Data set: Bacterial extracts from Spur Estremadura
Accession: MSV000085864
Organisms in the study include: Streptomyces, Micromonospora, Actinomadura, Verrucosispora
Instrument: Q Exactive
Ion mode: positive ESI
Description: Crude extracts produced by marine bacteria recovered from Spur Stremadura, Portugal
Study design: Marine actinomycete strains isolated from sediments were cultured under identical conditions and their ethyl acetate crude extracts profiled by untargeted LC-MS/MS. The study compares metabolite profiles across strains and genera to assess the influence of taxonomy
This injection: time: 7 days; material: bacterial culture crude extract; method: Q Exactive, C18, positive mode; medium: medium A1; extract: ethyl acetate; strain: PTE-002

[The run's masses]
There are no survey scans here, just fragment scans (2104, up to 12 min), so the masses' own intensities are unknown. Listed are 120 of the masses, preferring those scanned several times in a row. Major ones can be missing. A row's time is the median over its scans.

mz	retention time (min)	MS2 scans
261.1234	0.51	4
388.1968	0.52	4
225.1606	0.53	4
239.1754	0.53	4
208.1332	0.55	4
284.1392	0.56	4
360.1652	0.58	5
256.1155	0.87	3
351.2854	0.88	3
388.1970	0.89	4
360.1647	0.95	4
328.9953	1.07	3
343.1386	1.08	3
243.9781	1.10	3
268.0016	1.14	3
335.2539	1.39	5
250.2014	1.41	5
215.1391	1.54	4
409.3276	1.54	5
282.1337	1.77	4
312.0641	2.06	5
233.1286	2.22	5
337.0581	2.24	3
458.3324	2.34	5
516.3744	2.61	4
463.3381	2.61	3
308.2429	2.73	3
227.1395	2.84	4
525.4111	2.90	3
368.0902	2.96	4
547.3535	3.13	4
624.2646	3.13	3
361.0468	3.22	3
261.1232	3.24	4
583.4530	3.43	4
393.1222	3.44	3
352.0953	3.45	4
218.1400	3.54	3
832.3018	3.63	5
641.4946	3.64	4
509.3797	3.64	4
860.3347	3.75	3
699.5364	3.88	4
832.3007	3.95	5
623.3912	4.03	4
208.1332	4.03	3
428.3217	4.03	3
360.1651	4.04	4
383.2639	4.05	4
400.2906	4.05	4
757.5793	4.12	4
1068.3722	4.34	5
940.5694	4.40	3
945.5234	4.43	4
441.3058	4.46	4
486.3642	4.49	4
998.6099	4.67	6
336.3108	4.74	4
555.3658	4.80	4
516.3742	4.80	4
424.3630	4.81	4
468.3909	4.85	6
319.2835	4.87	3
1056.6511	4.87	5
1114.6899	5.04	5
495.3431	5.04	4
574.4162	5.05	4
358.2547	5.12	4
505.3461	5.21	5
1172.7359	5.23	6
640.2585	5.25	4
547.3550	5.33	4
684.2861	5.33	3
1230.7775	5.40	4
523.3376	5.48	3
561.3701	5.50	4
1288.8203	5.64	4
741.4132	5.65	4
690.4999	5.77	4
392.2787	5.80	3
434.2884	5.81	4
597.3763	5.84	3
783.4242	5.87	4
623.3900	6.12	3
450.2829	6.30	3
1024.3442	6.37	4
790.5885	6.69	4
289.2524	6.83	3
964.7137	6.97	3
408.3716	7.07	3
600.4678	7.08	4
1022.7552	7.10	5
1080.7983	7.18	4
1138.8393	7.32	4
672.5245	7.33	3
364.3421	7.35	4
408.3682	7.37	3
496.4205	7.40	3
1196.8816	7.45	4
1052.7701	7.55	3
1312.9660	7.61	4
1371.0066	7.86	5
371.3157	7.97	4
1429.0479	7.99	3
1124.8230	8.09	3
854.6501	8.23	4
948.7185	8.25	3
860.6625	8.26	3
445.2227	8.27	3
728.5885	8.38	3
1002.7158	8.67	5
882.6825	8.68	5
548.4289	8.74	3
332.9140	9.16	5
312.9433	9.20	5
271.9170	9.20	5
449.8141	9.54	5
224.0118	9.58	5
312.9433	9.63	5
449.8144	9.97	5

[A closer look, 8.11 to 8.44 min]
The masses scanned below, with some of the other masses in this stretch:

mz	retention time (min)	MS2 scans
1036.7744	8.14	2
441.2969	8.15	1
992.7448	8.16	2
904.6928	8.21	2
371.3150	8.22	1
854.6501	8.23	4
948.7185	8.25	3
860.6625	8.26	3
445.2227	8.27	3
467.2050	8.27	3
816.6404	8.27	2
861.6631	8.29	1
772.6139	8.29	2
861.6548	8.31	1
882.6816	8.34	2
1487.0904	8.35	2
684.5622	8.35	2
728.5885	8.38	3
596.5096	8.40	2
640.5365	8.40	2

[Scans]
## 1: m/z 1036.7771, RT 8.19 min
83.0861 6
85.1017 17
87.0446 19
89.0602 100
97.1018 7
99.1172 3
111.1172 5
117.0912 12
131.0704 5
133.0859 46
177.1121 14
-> Ion C52H110NO18+, likely [M+NH4]+ of C52H106O18; structure open. Confidence 0.84.
Peaks:
m/z 83.0861 C6H11+
m/z 85.1017 C6H13+
m/z 87.0446 C4H7O2+
m/z 89.0602 C4H9O2+
m/z 97.1018 C7H13+
m/z 111.1172 C8H15+
m/z 117.0912 C6H13O2+
m/z 131.0704 C6H11O3+
m/z 133.0859 C6H13O3+
m/z 177.1121 C8H17O4+
Ranked candidates for C52H106O18 [M+NH4]+:
0.48 CCCCCCCCCCCCCCCCCCOCCOCCOCCOCCOCCOCCOCCOCCOCCOCCOCCOCCOCCOCCOCCOCCOCCO
0.52 something else

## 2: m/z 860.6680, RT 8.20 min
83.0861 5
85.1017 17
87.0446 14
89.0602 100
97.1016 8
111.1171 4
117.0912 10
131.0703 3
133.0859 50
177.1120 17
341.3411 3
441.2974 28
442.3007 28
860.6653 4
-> Tentative composition C44H94NO14+. Confidence 0.80.
Peaks:
m/z 83.0861 C6H11+
m/z 85.1017 C6H13+
m/z 87.0446 C4H7O2+
m/z 89.0602 C4H9O2+
m/z 97.1016 C7H13+
m/z 111.1171 C8H15+
m/z 117.0912 C6H13O2+
m/z 133.0859 C6H13O3+
m/z 177.1120 C8H17O4+
m/z 442.3007 C20H44NO9+
m/z 860.6653 C44H94NO14+ precursor

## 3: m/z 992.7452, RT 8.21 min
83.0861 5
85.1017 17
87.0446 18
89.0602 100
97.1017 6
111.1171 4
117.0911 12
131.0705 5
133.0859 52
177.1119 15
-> Tentatively CCCCCCCCCCCCCCCCCCOCCOCCOCCOCCOCCOCCOCCOCCOCCOCCOCCOCCOCCOCCOCCOCCO or a related isomer (C50H102O17, [M+NH4]+). Confidence 0.53.
Peaks:
m/z 83.0861 C6H11+
m/z 85.1017 C6H13+
m/z 87.0446 C4H7O2+
m/z 89.0602 C4H9O2+
m/z 97.1017 C7H13+
m/z 117.0911 C6H13O2+
m/z 131.0705 C6H11O3+
m/z 133.0859 C6H13O3+
m/z 177.1119 C8H17O4+

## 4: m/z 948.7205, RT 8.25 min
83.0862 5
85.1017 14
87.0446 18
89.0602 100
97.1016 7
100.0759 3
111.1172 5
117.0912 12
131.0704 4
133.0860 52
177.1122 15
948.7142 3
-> Ion C48H102NO16+, likely [M+NH4]+ of C48H98O16; structure open. Confidence 0.89.
Peaks:
m/z 83.0862 C6H11+
m/z 85.1017 C6H13+
m/z 87.0446 C4H7O2+
m/z 89.0602 C4H9O2+
m/z 97.1016 C7H13+
m/z 111.1172 C8H15+
m/z 117.0912 C6H13O2+
m/z 131.0704 C6H11O3+
m/z 133.0860 C6H13O3+
m/z 177.1122 C8H17O4+
m/z 948.7142 C48H102NO16+ precursor
Ranked candidates for C48H98O16 [M+NH4]+:
0.48 CCCCCCCCCCCCCCCCCCOCCOCCOCCOCCOCCOCCOCCOCCOCCOCCOCCOCCOCCOCCOCCO
0.52 something else

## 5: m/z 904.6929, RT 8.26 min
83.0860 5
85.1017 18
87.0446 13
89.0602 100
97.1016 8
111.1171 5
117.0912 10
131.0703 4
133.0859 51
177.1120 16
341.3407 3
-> Ion C46H98NO15+, likely [M+NH4]+ of C46H94O15; structure open. Confidence 0.88. Class: Organooxygen compounds.
Peaks:
m/z 83.0860 C6H11+
m/z 85.1017 C6H13+
m/z 87.0446 C4H7O2+
m/z 89.0602 C4H9O2+
m/z 97.1016 C7H13+
m/z 111.1171 C8H15+
m/z 117.0912 C6H13O2+
m/z 133.0859 C6H13O3+
m/z 177.1120 C8H17O4+
Ranked candidates for C46H94O15 [M+NH4]+:
0.48 CCCCCCCCCCCCCCCCCCOCCOCCOCCOCCOCCOCCOCCOCCOCCOCCOCCOCCOCCOCCO
0.52 something else

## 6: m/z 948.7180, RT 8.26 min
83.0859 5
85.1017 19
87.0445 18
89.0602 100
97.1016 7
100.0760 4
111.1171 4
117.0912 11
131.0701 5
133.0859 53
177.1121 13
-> Ion C48H102NO16+, likely [M+NH4]+ of C48H98O16; structure open. Confidence 0.89.
Peaks:
m/z 83.0859 C6H11+
m/z 85.1017 C6H13+
m/z 87.0445 C4H7O2+
m/z 89.0602 C4H9O2+
m/z 97.1016 C7H13+
m/z 117.0912 C6H13O2+
m/z 131.0701 C6H11O3+
m/z 133.0859 C6H13O3+
m/z 177.1121 C8H17O4+
Ranked candidates for C48H98O16 [M+NH4]+:
0.48 CCCCCCCCCCCCCCCCCCOCCOCCOCCOCCOCCOCCOCCOCCOCCOCCOCCOCCOCCOCCOCCO
0.52 something else

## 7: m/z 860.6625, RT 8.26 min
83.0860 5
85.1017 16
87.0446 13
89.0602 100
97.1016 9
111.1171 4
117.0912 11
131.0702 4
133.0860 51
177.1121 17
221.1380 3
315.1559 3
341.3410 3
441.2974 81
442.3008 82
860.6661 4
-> Tentative composition C44H94NO14+. Confidence 0.80.
Peaks:
m/z 83.0860 C6H11+
m/z 85.1017 C6H13+
m/z 87.0446 C4H7O2+
m/z 89.0602 C4H9O2+
m/z 97.1016 C7H13+
m/z 111.1171 C8H15+
m/z 117.0912 C6H13O2+
m/z 133.0860 C6H13O3+
m/z 177.1121 C8H17O4+
m/z 442.3008 C20H44NO9+
m/z 860.6661 C44H94NO14+ precursor

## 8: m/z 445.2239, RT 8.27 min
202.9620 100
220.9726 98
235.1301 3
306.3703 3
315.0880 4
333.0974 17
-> Likely Docusate, CCCCC(CC)COC(=O)CC(C(=O)OCC(CC)CCCC)S(=O)(=O)O (C20H38O7S, [M+Na]+). Confidence 0.90. Class: Fatty Acyls.
Peaks:
m/z 202.9620 C4H4NaO6S+
m/z 220.9726 C4H6NaO7S+
m/z 315.0880 C12H20NaO6S+ loss of C8H18O
m/z 333.0974 C12H22NaO7S+ loss of C8H16
Ranked candidates for C20H38O7S [M+Na]+:
0.90 Docusate, CCCCC(CC)COC(=O)CC(C(=O)OCC(CC)CCCC)S(=O)(=O)O
0.10 something else

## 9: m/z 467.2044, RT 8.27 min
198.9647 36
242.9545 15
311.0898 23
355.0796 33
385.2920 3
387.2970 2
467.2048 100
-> Elutes with scan 8, and together they fit one molecule, C20H38O7S, as [M+Na]+ there and [M+2Na-H]+ here. From this scan alone: Tentative formulas, best first: C20H36O10P+, score 0.58. If right, neutral C20H35O10P, [M+H]+. If C20H36O10P+: fragments: 355.0796 C12H20O10P+, 311.0898 C11H20O8P+, 242.9545 C4H4O10P+, 198.9647 C3H4O8P+.

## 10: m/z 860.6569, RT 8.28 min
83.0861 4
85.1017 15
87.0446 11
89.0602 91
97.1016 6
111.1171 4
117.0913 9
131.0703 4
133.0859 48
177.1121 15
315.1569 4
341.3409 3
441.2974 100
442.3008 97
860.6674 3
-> Small ions: 133.0859 C6H13O3+, 117.0913 C6H13O2+, 97.1016 C7H13+, 89.0602 C4H9O2+, 87.0446 C4H7O2+, 85.1017 C6H13+. Commonly read as 133.0859 (polyethylene glycol unit), 89.0602 (polyethylene glycol unit), though other structures fit.

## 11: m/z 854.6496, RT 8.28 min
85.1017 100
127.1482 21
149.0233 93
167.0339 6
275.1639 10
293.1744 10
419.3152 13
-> Tentatively Diisononyl phthalate, CC(C)CCCCCCOC(=O)c1ccccc1C(=O)OCCCCCCC(C)C or a related isomer (C26H42O4, [2M+NH4]+). This ion alone may not settle the call. Confidence 0.51.
Peaks:
m/z 85.1017 C6H13+
m/z 127.1482 C9H19+
m/z 149.0233 C8H5O3+
m/z 167.0339 C8H7O4+
m/z 275.1639 C17H23O3+
m/z 293.1744 C17H25O4+
m/z 419.3152 C26H43O4+

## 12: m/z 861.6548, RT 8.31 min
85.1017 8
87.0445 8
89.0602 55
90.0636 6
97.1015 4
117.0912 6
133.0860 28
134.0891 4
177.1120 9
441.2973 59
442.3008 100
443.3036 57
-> Small ions: 133.0860 C6H13O3+, 117.0912 C6H13O2+, 89.0602 C4H9O2+, 87.0445 C4H7O2+, 85.1017 C6H13+. Commonly read as 133.0860 (polyethylene glycol unit), 89.0602 (polyethylene glycol unit), though other structures fit.

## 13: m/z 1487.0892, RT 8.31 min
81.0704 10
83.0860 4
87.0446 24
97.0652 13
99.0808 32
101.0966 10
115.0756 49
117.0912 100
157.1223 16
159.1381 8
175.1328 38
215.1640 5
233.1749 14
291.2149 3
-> Ion C75H156NO26+, likely [M+NH4]+ of C75H152O26; structure open. Confidence 0.80.
Peaks:
m/z 81.0704 C6H9+
m/z 87.0446 C4H7O2+
m/z 97.0652 C6H9O+
m/z 99.0808 C6H11O+
m/z 101.0966 C6H13O+
m/z 115.0756 C6H11O2+
m/z 117.0912 C6H13O2+
m/z 157.1223 C9H17O2+
m/z 159.1381 C9H19O2+
m/z 175.1328 C9H19O3+
m/z 215.1640 C12H23O3+
m/z 233.1749 C12H25O4+
Ranked candidates for C75H152O26 [M+NH4]+:
0.49 CC(O)COC(C)COC(C)COC(C)COC(C)COC(C)COC(C)COC(C)COC(C)COC(C)COC(C)COC(C)COC(C)COC(C)COC(C)COC(C)COC(C)COC(C)COC(C)COC(C)COC(C)COC(C)COC(C)COC(C)COC(C)CO
0.51 something else

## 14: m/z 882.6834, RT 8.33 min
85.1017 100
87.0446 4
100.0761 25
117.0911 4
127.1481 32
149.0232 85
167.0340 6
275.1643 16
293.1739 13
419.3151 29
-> Ion C54H92NO8+, likely [2M+NH4]+ of C27H44O4; structure open. This ion alone may not settle the call. Confidence 0.73.
Peaks:
m/z 85.1017 C6H13+
m/z 87.0446 C4H7O2+
m/z 100.0761 C5H10NO+
m/z 117.0911 C6H13O2+
m/z 127.1481 C9H19+
m/z 149.0232 C8H5O3+
m/z 167.0340 C8H7O4+
m/z 275.1643 C17H23O3+
m/z 293.1739 C17H25O4+
m/z 419.3151 C26H43O4+

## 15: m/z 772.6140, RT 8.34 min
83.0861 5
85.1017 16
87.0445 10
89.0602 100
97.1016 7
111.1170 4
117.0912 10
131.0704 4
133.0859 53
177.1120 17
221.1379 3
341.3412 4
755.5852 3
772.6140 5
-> [M+NH4]+ of C40H82O12; probably CCCCCCCCCCCCCCCCCCOCCOCCOCCOCCOCCOCCOCCOCCOCCOCCOCCO or a near isomer. Confidence 0.71. Class: Organooxygen compounds.
Peaks:
m/z 83.0861 C6H11+
m/z 85.1017 C6H13+
m/z 87.0445 C4H7O2+
m/z 89.0602 C4H9O2+
m/z 97.1016 C7H13+
m/z 111.1170 C8H15+
m/z 117.0912 C6H13O2+
m/z 133.0859 C6H13O3+
m/z 177.1120 C8H17O4+
m/z 341.3412 C22H45O2+
m/z 772.6140 C40H86NO12+ precursor

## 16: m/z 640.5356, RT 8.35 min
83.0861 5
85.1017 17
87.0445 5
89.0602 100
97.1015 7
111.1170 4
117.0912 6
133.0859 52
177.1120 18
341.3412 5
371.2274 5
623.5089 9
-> Tentatively CCCCCCCCCCCCCCCCCCOCCOCCOCCOCCOCCOCCOCCOCCO or a related isomer (C34H70O9, [M+NH4]+). Confidence 0.63. Class: Organooxygen compounds.
Peaks:
m/z 83.0861 C6H11+
m/z 85.1017 C6H13+
m/z 87.0445 C4H7O2+
m/z 97.1015 C7H13+
m/z 111.1170 C8H15+
m/z 117.0912 C6H13O2+
m/z 341.3412 C22H45O2+
m/z 371.2274 C16H35O9+
m/z 623.5089 C34H71O9+ loss of NH3

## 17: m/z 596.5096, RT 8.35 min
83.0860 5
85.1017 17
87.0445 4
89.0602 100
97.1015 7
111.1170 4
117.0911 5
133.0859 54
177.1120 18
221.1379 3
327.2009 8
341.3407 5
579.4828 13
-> Ion C32H70NO8+, likely [M+NH4]+ of C32H66O8; structure open. Confidence 0.97.
Peaks:
m/z 83.0860 C6H11+
m/z 85.1017 C6H13+
m/z 97.1015 C7H13+
m/z 111.1170 C8H15+
m/z 117.0911 C6H13O2+
m/z 327.2009 C14H31O8+
m/z 579.4828 C32H67O8+ loss of NH3
Ranked candidates for C32H66O8 [M+NH4]+:
0.51 CCCCCCCCCCCCCCCCCCOCCOCCOCCOCCOCCOCCOCCO
0.49 something else

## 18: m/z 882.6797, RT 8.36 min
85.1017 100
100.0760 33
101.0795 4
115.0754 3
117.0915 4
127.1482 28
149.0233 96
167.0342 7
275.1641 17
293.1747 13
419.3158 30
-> Ion C54H92NO8+, likely [2M+NH4]+ of C27H44O4; structure open. This ion alone may not settle the call. Confidence 0.71.
Peaks:
m/z 85.1017 C6H13+
m/z 100.0760 C5H10NO+
m/z 117.0915 C6H13O2+
m/z 127.1482 C9H19+
m/z 149.0233 C8H5O3+
m/z 167.0342 C8H7O4+
m/z 275.1641 C17H23O3+
m/z 293.1747 C17H25O4+
m/z 419.3158 C26H43O4+

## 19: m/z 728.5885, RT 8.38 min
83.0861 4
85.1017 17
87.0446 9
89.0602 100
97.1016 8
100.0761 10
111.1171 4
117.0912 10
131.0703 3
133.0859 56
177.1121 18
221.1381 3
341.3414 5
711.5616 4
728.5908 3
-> Tentatively CCCCCCCCCCCCCCCCCCOCCOCCOCCOCCOCCOCCOCCOCCOCCOCCO or a related isomer (C38H78O11, [M+NH4]+). Confidence 0.53. Class: Organooxygen compounds.
Peaks:
m/z 83.0861 C6H11+
m/z 85.1017 C6H13+
m/z 87.0446 C4H7O2+
m/z 97.1016 C7H13+
m/z 111.1171 C8H15+
m/z 117.0912 C6H13O2+
m/z 341.3414 C22H45O2+
m/z 711.5616 C38H79O11+ loss of NH3
m/z 728.5908 C38H82NO11+ precursor

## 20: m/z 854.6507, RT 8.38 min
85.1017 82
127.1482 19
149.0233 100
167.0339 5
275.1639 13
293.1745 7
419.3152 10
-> Small ions: 127.1482 C9H19+, 85.1017 C6H13+.

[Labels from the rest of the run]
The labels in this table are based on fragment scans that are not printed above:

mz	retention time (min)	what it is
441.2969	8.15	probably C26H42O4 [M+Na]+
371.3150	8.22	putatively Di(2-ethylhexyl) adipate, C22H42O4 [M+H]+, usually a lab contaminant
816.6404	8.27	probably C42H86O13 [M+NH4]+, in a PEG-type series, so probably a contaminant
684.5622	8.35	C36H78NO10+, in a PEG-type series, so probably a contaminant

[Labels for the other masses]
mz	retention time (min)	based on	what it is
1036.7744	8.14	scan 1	probably C52H106O18 [M+NH4]+
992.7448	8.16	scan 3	tentatively CCCCCCCCCCCCCCCCCCOCCOCCOCCOCCOCCOCCOCCOCCOCCOCCOCCOCCOCCOCCOCCOCCO or an isomer, C50H102O17 [M+NH4]+, usually a lab contaminant
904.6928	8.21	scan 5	probably C46H94O15 [M+NH4]+
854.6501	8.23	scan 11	tentatively Diisononyl phthalate or an isomer, C26H42O4 [2M+NH4]+, usually a lab contaminant
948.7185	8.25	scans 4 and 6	probably C48H98O16 [M+NH4]+
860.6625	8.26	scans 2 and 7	tentatively C44H94NO14+
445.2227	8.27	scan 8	likely Docusate, C20H38O7S [M+Na]+, usually a lab contaminant
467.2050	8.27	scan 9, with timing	probably [M+2Na-H]+ of the molecule that gives 445.2227 (likely Docusate), usually a lab contaminant
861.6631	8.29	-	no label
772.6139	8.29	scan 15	likely CCCCCCCCCCCCCCCCCCOCCOCCOCCOCCOCCOCCOCCOCCOCCOCCOCCO or an isomer, C40H82O12 [M+NH4]+, usually a lab contaminant
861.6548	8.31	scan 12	no label
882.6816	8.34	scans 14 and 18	probably C27H44O4 [2M+NH4]+
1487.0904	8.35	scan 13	probably C75H152O26 [M+NH4]+
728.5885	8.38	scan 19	tentatively CCCCCCCCCCCCCCCCCCOCCOCCOCCOCCOCCOCCOCCOCCOCCOCCO or an isomer, C38H78O11 [M+NH4]+, usually a lab contaminant
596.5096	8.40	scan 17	probably C32H66O8 [M+NH4]+, in a PEG-type series, so probably a contaminant
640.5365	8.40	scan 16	tentatively CCCCCCCCCCCCCCCCCCOCCOCCOCCOCCOCCOCCOCCOCCO or an isomer, C34H70O9 [M+NH4]+, usually a lab contaminant

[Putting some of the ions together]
- At 8.27 min, 2 masses probably come from one molecule, likely Docusate (C20H38O7S), usually a lab contaminant: 445.2227 [M+Na]+ and 467.2050 [M+2Na-H]+.